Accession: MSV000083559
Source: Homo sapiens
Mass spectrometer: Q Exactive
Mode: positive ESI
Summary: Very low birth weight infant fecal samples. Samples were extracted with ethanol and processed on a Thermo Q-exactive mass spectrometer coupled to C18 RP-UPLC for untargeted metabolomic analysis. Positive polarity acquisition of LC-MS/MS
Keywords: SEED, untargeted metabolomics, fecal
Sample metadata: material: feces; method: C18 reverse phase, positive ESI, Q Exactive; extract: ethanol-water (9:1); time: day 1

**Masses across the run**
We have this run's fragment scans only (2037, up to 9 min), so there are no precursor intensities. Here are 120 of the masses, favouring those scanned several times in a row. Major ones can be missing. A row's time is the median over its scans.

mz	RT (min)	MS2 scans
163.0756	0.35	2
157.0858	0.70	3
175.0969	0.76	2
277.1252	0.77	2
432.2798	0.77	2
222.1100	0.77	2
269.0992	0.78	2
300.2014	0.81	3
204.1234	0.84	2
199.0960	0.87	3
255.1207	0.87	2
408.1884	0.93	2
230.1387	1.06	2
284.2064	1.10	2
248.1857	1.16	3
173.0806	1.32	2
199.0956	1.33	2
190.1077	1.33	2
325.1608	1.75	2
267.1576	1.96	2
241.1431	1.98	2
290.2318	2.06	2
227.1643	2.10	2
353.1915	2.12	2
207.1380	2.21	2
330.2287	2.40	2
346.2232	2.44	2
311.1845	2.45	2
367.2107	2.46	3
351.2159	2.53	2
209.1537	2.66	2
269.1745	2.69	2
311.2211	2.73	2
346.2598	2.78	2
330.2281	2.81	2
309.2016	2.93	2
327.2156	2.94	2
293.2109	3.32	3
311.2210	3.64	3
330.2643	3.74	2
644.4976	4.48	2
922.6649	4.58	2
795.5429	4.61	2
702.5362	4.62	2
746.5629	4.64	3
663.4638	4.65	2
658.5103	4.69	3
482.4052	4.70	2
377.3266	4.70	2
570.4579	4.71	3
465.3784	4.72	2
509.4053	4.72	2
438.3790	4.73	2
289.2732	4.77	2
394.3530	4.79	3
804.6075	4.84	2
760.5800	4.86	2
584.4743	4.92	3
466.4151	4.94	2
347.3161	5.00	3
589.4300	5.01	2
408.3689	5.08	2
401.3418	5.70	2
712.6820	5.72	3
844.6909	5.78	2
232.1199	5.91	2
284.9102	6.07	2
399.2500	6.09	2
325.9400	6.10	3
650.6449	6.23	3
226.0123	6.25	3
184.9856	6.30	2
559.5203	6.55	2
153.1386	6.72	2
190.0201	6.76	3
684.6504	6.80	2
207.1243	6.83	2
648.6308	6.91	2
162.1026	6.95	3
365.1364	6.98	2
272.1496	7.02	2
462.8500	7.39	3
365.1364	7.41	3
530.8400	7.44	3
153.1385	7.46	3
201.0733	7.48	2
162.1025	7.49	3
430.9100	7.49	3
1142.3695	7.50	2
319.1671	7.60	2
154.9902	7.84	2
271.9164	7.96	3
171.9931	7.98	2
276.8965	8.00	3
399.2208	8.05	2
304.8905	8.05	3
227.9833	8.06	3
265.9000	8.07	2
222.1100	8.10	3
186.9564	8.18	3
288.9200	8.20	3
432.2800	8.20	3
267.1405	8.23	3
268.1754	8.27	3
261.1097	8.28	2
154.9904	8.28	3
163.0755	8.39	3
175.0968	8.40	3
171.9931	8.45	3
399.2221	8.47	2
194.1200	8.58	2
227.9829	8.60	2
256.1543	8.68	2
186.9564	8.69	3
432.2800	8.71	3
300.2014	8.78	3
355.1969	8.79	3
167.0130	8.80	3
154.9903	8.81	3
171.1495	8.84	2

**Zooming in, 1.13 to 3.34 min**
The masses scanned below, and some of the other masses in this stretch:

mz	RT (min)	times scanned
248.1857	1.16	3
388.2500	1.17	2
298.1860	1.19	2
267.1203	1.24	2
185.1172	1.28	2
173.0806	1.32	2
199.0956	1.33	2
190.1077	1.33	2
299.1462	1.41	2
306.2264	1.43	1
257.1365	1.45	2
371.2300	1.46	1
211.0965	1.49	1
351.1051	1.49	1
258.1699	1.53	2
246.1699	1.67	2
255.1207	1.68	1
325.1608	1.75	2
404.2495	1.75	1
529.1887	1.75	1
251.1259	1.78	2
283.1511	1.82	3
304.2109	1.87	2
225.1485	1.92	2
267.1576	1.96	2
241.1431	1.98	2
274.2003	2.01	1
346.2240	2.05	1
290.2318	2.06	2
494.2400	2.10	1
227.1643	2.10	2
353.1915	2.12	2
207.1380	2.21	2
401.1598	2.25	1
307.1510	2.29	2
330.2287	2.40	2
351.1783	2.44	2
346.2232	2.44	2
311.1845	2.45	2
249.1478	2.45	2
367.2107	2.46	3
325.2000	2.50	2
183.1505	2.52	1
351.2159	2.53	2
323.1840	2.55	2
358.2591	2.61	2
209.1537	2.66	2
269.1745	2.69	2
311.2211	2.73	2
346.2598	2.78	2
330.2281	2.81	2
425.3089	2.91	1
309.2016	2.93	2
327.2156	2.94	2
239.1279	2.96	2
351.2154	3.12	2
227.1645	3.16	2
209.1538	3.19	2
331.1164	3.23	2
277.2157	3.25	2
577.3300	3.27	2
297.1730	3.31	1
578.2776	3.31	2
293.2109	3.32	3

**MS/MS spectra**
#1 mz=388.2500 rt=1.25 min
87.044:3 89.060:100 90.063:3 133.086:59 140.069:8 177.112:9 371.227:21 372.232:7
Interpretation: Fragments with one fitting formula: 133.086 C6H13O3+, 89.060 C4H9O2+. Ranked ion formulas (unconfirmed): C20H38NO4S+ 0.63.

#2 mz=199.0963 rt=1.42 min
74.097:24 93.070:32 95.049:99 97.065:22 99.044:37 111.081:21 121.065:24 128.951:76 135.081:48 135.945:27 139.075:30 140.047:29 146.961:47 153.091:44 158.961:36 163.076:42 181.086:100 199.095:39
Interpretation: Ion C10H15O4+, likely [M+H]+ of C10H14O4; structure open.
Peaks: 93.070 C7H9+ | 95.049 C6H7O+ | 97.065 C6H9O+ | 99.044 C5H7O2+ | 111.081 C7H11O+ (loss of C3H4O3) | 121.065 C8H9O+ (loss of C2H6O3) | 135.081 C9H11O+ (loss of CH2O2 + H2O) | 139.075 C8H11O2+ (loss of C2H4O2) | 140.047 C7H8O3+• | 153.091 C9H13O2+ (loss of CH2O2) | 163.076 C10H11O2+ (loss of 2 H2O) | 181.086 C10H13O3+ (loss of H2O) | 199.095 precursor

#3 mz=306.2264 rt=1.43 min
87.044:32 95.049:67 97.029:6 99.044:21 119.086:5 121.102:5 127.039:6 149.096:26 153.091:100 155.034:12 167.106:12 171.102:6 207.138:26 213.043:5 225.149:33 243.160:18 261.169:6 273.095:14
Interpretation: Tentative composition C15H32NO5+.
Peaks: 87.044 C4H7O2+ | 95.049 C6H7O+ | 97.029 C5H5O2+ | 99.044 C5H7O2+ | 119.086 C9H11+ | 121.102 C9H13+ | 127.039 C6H7O3+ | 149.096 C10H13O+ | 153.091 C9H13O2+ | 167.106 C10H15O2+ | 207.138 C13H19O2+ | 225.149 C13H21O3+ | 243.160 C13H23O4+ | 261.169 C13H25O5+ (loss of C2H7N)

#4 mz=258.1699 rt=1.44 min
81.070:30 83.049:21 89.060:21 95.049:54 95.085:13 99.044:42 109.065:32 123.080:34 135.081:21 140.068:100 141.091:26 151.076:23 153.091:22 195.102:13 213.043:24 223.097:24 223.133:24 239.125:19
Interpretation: Tentative composition C13H24NO4+. This scan alone may not settle the call.
Peaks: 81.070 C6H9+ | 83.049 C5H7O+ | 89.060 C4H9O2+ | 95.049 C6H7O+ | 95.085 C7H11+ | 99.044 C5H7O2+ | 109.065 C7H9O+ | 123.080 C8H11O+ | 135.081 C9H11O+ | 141.091 C8H13O2+ | 153.091 C9H13O2+ | 195.102 C11H15O3+ | 223.133 C13H19O3+ (loss of H2O + NH3)

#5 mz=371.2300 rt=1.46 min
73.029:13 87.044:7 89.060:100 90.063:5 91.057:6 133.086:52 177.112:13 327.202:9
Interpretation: Tentatively Octaethylene glycol, OCCOCCOCCOCCOCCOCCOCCOCCO (C16H34O9, [M+H]+).
Ranked candidates for C16H34O9 [M+H]+: Octaethylene glycol, OCCOCCOCCOCCOCCOCCOCCOCCO: 0.66 | not listed: 0.34
Peaks: 73.029 C3H5O2+ | 87.044 C4H7O2+ | 89.060 C4H9O2+ | 133.086 C6H13O3+ | 177.112 C8H17O4+ | 327.202 C14H31O8+ (loss of C2H4O)

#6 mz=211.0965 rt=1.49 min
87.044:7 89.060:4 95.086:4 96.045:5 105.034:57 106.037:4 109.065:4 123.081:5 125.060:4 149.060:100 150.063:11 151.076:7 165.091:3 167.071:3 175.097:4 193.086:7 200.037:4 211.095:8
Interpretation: [M+H]+ of C11H14O4; a weak lead is 2-(2-Hydroxyethoxy)ethyl benzoate, O=C(OCCOCCO)c1ccccc1 or something close to it.
Ranked candidates for C11H14O4 [M+H]+: 2-(2-Hydroxyethoxy)ethyl benzoate, O=C(OCCOCCO)c1ccccc1: 0.42 | not listed: 0.58
Peaks: 87.044 C4H7O2+ | 95.086 C7H11+ | 105.034 C7H5O+ | 123.081 C8H11O+ (loss of C3H4O3) | 149.060 C9H9O2+ (loss of C2H6O2) | 151.076 C9H11O2+ (loss of C2H4O2) | 193.086 C11H13O3+ (loss of H2O) | 211.095 precursor

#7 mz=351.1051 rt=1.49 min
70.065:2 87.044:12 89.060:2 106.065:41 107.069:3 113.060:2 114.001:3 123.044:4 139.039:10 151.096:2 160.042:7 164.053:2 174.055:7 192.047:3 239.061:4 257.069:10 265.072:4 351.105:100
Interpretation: Tentative composition C15H20NaO8+. Another ion of the same compound would help confirm this.

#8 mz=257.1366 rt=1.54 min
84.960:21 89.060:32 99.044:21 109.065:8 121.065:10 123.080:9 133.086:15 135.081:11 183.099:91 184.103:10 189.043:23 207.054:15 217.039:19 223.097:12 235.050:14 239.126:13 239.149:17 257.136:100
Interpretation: Tentative composition C11H22NaO5+. This scan alone may not settle the call.
Peaks: 89.060 C4H9O2+ | 99.044 C5H7O2+ | 109.065 C7H9O+ | 121.065 C8H9O+ | 123.080 C8H11O+ | 133.086 C6H13O3+ | 135.081 C9H11O+ | 183.099 C8H16NaO3+ (loss of C3H6O2) | 239.126 C11H20NaO4+ (loss of H2O) | 257.136 precursor

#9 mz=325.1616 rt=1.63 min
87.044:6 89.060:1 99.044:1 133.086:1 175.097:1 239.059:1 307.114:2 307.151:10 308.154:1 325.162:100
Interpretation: Ion C15H26NaO6+, likely [M+Na]+ of C15H26O6; structure open.
Peaks: 87.044 C4H7O2+ | 89.060 C4H9O2+ | 99.044 C5H7O2+ | 133.086 C6H13O3+ | 175.097 C8H15O4+ | 307.151 C15H24NaO5+ (loss of H2O) | 325.162 precursor

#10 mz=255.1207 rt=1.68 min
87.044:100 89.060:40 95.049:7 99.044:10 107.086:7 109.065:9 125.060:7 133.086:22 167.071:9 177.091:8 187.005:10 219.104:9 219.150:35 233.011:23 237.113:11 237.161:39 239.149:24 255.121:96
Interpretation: Ion C11H20NaO5+, likely [M+Na]+ of C11H20O5; structure open. This scan alone may not settle the call.
Peaks: 87.044 C4H7O2+ | 89.060 C4H9O2+ | 95.049 C6H7O+ | 99.044 C5H7O2+ | 107.086 C8H11+ | 109.065 C7H9O+ | 125.060 C7H9O2+ | 133.086 C6H13O3+ | 167.071 C9H11O3+ | 177.091 C11H13O2+ | 255.121 precursor

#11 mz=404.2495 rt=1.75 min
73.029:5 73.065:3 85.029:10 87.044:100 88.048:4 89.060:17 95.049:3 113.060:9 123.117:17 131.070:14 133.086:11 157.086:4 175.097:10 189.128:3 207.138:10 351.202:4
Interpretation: Ion formula C16H38NO10+; adduct and structure open. Another ion of the same compound would help confirm this.
Peaks: 73.029 C3H5O2+ | 85.029 C4H5O2+ | 87.044 C4H7O2+ | 89.060 C4H9O2+ | 113.060 C6H9O2+ | 123.117 C9H15+ | 131.070 C6H11O3+ | 133.086 C6H13O3+ | 175.097 C8H15O4+ | 207.138 C13H19O2+ | 351.202 C16H31O8+ (loss of 2 H2O + NH3)

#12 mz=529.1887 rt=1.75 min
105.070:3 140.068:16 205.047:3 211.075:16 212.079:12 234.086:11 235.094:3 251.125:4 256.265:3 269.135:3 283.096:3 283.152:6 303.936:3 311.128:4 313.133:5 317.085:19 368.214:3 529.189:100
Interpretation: Ion C22H34NaO13+, likely [M+Na]+ of C22H34O13; structure open.
Peaks: 105.070 C8H9+ | 205.047 C9H10NaO4+ | 211.075 C14H11O2+ | 234.086 C11H15NaO4+• | 235.094 C11H16NaO4+ | 251.125 C12H20NaO4+ | 283.096 C17H15O4+ | 283.152 C13H24NaO5+ | 311.128 C19H19O4+ | 317.085 C11H18NaO9+ | 529.189 precursor

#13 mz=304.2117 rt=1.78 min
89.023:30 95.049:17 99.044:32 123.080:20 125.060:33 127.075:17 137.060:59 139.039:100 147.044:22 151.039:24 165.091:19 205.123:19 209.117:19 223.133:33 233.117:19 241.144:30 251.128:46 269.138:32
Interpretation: Tentative composition C15H30NO5+. Another ion of the same compound would help confirm this.
Peaks: 89.023 C3H5O3+ | 95.049 C6H7O+ | 99.044 C5H7O2+ | 123.080 C8H11O+ | 125.060 C7H9O2+ | 127.075 C7H11O2+ | 137.060 C8H9O2+ | 139.039 C7H7O3+ | 147.044 C9H7O2+ | 151.039 C8H7O3+ | 165.091 C10H13O2+ | 205.123 C13H17O2+ | 209.117 C12H17O3+ | 223.133 C13H19O3+ | 241.144 C13H21O4+

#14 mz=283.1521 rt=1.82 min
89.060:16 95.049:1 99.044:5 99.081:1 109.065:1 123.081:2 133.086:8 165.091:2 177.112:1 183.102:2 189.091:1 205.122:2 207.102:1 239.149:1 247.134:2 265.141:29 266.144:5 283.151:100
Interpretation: Tentative composition C13H24NaO5+. This scan alone may not settle the call.
Peaks: 89.060 C4H9O2+ | 99.044 C5H7O2+ | 109.065 C7H9O+ | 123.081 C8H11O+ | 133.086 C6H13O3+ | 165.091 C10H13O2+ | 177.112 C8H17O4+ | 183.102 C10H15O3+ | 205.122 C13H17O2+ | 265.141 C13H22NaO4+ (loss of H2O) | 283.151 precursor

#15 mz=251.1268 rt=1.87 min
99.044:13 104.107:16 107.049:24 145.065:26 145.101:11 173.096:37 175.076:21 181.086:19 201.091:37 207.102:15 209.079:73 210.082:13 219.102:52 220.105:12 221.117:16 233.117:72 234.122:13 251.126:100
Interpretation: Precursor loses H2O to 233.117, CH2O to 221.117, CH4O to 219.102. Fragments with one fitting formula: 145.101 C11H13+, 107.049 C7H7O+, 104.107 C5H14NO+, 99.044 C5H7O2+.

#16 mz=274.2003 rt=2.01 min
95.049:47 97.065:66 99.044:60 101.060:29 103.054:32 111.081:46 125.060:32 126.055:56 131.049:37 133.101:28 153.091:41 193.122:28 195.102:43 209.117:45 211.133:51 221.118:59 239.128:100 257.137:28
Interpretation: Tentative composition C14H28NO4+.
Peaks: 95.049 C6H7O+ | 97.065 C6H9O+ | 99.044 C5H7O2+ | 101.060 C5H9O2+ | 103.054 C8H7+ | 111.081 C7H11O+ | 125.060 C7H9O2+ | 131.049 C9H7O+ | 133.101 C10H13+ | 193.122 C12H17O2+ | 211.133 C12H19O3+

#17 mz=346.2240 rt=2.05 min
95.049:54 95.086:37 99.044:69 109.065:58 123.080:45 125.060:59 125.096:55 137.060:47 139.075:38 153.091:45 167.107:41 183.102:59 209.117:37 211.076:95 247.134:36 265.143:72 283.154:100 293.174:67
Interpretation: Tentative composition C17H32NO6+. This scan alone may not settle the call.
Peaks: 95.049 C6H7O+ | 95.086 C7H11+ | 99.044 C5H7O2+ | 109.065 C7H9O+ | 123.080 C8H11O+ | 125.060 C7H9O2+ | 125.096 C8H13O+ | 137.060 C8H9O2+ | 139.075 C8H11O2+ | 153.091 C9H13O2+ | 167.107 C10H15O2+ | 183.102 C10H15O3+ | 247.134 C15H19O3+ | 265.143 C15H21O4+ | 283.154 C15H23O5+ | 293.174 C17H25O4+ (loss of 2 H2O + NH3)

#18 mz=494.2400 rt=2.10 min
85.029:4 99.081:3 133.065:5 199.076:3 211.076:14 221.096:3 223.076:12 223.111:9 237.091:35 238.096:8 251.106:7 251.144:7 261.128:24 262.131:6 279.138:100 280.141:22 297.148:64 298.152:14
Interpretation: Ion formula C25H36NO9+; adduct and structure open.
Peaks: 133.065 C9H9O+ | 211.076 C14H11O2+ | 223.076 C15H11O2+ | 223.111 C16H15O+ | 237.091 C16H13O2+ | 251.106 C17H15O2+ | 251.144 C18H19O+ | 261.128 C19H17O+ | 297.148 C19H21O3+

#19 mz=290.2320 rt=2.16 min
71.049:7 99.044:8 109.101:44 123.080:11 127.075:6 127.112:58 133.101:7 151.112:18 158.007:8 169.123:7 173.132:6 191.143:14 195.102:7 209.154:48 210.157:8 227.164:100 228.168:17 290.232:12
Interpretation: Ion C15H32NO4+, likely [M+NH4]+ of C15H28O4; structure open.
Peaks: 71.049 C4H7O+ | 99.044 C5H7O2+ | 109.101 C8H13+ | 123.080 C8H11O+ | 127.075 C7H11O2+ | 127.112 C8H15O+ | 133.101 C10H13+ | 151.112 C10H15O+ | 173.132 C13H17+ | 191.143 C13H19O+ | 209.154 C13H21O2+ | 227.164 C13H23O3+ | 290.232 precursor

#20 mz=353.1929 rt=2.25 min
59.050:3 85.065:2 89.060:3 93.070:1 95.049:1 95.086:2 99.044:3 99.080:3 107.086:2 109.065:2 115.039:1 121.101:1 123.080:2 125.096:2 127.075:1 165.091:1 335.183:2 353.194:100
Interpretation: Ion C17H30NaO6+, likely [M+Na]+ of C17H30O6; structure open. This scan alone may not settle the call.
Peaks: 59.050 C3H7O+ | 85.065 C5H9O+ | 89.060 C4H9O2+ | 93.070 C7H9+ | 95.049 C6H7O+ | 95.086 C7H11+ | 99.044 C5H7O2+ | 99.080 C6H11O+ | 107.086 C8H11+ | 109.065 C7H9O+ | 115.039 C5H7O3+ | 121.101 C9H13+ | 123.080 C8H11O+ | 125.096 C8H13O+ | 127.075 C7H11O2+ | 165.091 C10H13O2+ | 335.183 C17H28NaO5+ (loss of H2O) | 353.194 precursor

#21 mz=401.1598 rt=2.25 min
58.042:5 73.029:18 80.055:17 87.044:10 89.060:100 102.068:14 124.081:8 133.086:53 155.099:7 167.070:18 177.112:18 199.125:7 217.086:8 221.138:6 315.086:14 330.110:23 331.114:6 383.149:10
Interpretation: Ion C22H25O7+, likely [M+H]+ of C22H24O7; structure open.
Peaks: 73.029 C3H5O2+ | 87.044 C4H7O2+ | 89.060 C4H9O2+ | 133.086 C6H13O3+ | 167.070 C9H11O3+ | 177.112 C8H17O4+ | 217.086 C13H13O3+ | 315.086 C17H15O6+ (loss of C5H10O) | 330.110 C18H18O6+• | 383.149 C22H23O6+ (loss of H2O)

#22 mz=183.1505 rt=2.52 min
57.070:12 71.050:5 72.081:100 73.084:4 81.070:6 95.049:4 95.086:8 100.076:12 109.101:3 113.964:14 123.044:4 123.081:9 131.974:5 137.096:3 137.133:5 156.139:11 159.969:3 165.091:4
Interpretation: Ion C10H19N2O+, likely [M+H]+ of C10H18N2O; structure open.
Peaks: 57.070 C4H9+ | 71.050 C4H7O+ | 72.081 C4H10N+ | 81.070 C6H9+ | 95.049 C6H7O+ (loss of C4H12N2) | 95.086 C7H11+ (loss of C3H8N2O) | 100.076 C5H10NO+ (loss of C5H9N) | 123.081 C8H11O+ (loss of C2H8N2) | 156.139 C9H18NO+ (loss of HCN)

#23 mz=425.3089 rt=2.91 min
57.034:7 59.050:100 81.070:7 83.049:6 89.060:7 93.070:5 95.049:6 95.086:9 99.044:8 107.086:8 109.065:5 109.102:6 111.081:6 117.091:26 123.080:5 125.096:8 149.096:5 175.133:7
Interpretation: [M+H]+ of C21H44O8, probably PPG (7), CC(O)COC(C)COC(C)COC(C)COC(C)COC(C)COC(C)CO.
Ranked candidates for C21H44O8 [M+H]+: PPG (7), CC(O)COC(C)COC(C)COC(C)COC(C)COC(C)COC(C)CO: 0.78 | not listed: 0.22
Peaks: 57.034 C3H5O+ | 59.050 C3H7O+ | 81.070 C6H9+ | 83.049 C5H7O+ | 89.060 C4H9O2+ from *COC(C)CO | 93.070 C7H9+ | 95.049 C6H7O+ | 95.086 C7H11+ | 99.044 C5H7O2+ | 107.086 C8H11+ | 109.065 C7H9O+ | 109.102 C8H13+ | 111.081 C7H11O+ | 117.091 C6H13O2+ | 123.080 C8H11O+ | 125.096 C8H13O+ | 149.096 C10H13O+ | 175.133 C9H19O3+

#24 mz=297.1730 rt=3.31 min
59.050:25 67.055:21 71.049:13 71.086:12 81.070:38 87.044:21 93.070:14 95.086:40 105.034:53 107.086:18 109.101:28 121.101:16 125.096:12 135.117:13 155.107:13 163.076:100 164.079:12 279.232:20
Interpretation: Fragments with one fitting formula: 135.117 C10H15+, 125.096 C8H13O+, 121.101 C9H13+, 109.101 C8H13+, 107.086 C8H11+, 95.086 C7H11+, 93.070 C7H9+, 87.044 C4H7O2+, 81.070 C6H9+, 71.086 C5H11+, 71.049 C4H7O+, 67.055 C5H7+, 59.050 C3H7O+. Ranked ion formulas (unconfirmed): C16H26ClN2O+ 0.13; C13H29O5S+ 0.10.

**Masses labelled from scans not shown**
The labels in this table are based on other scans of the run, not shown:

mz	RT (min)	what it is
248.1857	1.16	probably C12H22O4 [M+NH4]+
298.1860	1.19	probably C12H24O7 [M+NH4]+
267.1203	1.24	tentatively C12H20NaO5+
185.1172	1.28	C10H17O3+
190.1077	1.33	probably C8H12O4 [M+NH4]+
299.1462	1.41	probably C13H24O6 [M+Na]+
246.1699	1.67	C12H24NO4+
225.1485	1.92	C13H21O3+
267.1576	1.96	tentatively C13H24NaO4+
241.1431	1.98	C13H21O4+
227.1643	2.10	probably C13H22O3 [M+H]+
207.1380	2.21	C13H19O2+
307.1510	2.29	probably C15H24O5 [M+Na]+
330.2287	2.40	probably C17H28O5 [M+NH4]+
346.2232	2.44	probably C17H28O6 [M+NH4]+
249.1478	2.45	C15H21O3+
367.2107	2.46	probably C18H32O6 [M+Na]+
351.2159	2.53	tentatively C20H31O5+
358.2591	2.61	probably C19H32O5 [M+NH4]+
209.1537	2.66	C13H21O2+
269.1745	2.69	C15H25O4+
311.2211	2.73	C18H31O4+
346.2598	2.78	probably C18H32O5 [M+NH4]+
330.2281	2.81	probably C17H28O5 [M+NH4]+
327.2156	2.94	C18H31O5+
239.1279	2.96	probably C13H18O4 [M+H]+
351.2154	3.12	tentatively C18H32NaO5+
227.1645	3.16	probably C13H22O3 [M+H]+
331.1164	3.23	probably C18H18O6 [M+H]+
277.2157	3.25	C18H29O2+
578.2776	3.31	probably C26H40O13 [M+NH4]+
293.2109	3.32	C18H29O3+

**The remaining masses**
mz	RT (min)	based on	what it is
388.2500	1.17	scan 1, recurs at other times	no label (perhaps background, or a peak's tail)
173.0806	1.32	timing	probably [M+H]+ of the molecule that gives 190.1077 (C8H12O4)
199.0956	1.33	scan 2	probably C10H14O4 [M+H]+
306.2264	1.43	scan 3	tentatively C15H32NO5+
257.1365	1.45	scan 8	tentatively C11H22NaO5+
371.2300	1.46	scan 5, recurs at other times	tentatively Octaethylene glycol, C16H34O9 [M+H]+, usually a lab contaminant (perhaps background, or a peak's tail)
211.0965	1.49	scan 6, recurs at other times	tentatively 2-(2-Hydroxyethoxy)ethyl benzoate or an isomer, C11H14O4 [M+H]+, usually a lab contaminant (perhaps background, or a peak's tail)
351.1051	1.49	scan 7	tentatively C15H20NaO8+
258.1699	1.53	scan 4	tentatively C13H24NO4+
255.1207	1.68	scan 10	probably C11H20O5 [M+Na]+
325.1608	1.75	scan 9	probably C15H26O6 [M+Na]+
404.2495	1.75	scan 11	probably C16H38NO10+
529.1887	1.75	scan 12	probably C22H34O13 [M+Na]+
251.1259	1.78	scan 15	no label
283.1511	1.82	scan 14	tentatively C13H24NaO5+
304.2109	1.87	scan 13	tentatively C15H30NO5+
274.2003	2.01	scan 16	tentatively C14H28NO4+
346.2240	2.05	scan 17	tentatively C17H32NO6+
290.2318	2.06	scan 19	probably C15H28O4 [M+NH4]+
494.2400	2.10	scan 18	C25H36NO9+
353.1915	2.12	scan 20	probably C17H30O6 [M+Na]+
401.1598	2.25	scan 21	probably C22H24O7 [M+H]+
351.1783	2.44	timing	probably [M+Na]+ of the molecule that gives 346.2232 (C17H28O6)
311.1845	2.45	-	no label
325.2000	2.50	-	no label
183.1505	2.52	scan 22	probably C10H18N2O [M+H]+
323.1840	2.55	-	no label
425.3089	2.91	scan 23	likely PPG (7), C21H44O8 [M+H]+, usually a lab contaminant
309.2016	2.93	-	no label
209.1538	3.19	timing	probably [M+H-H2O]+ of the molecule that gives 227.1645 (C13H22O3)
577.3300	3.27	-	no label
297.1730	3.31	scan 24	no label

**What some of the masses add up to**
- At 1.33 min, 2 masses probably come from one molecule, C8H12O4: 190.1077 [M+NH4]+ and 173.0806 [M+H]+.
- At 2.44 min, 2 masses probably come from one molecule, C17H28O6: 346.2232 [M+NH4]+ and 351.1783 [M+Na]+.
- At 3.16 min, 2 masses probably come from one molecule, C13H22O3: 227.1645 [M+H]+ and 209.1538 [M+H-H2O]+.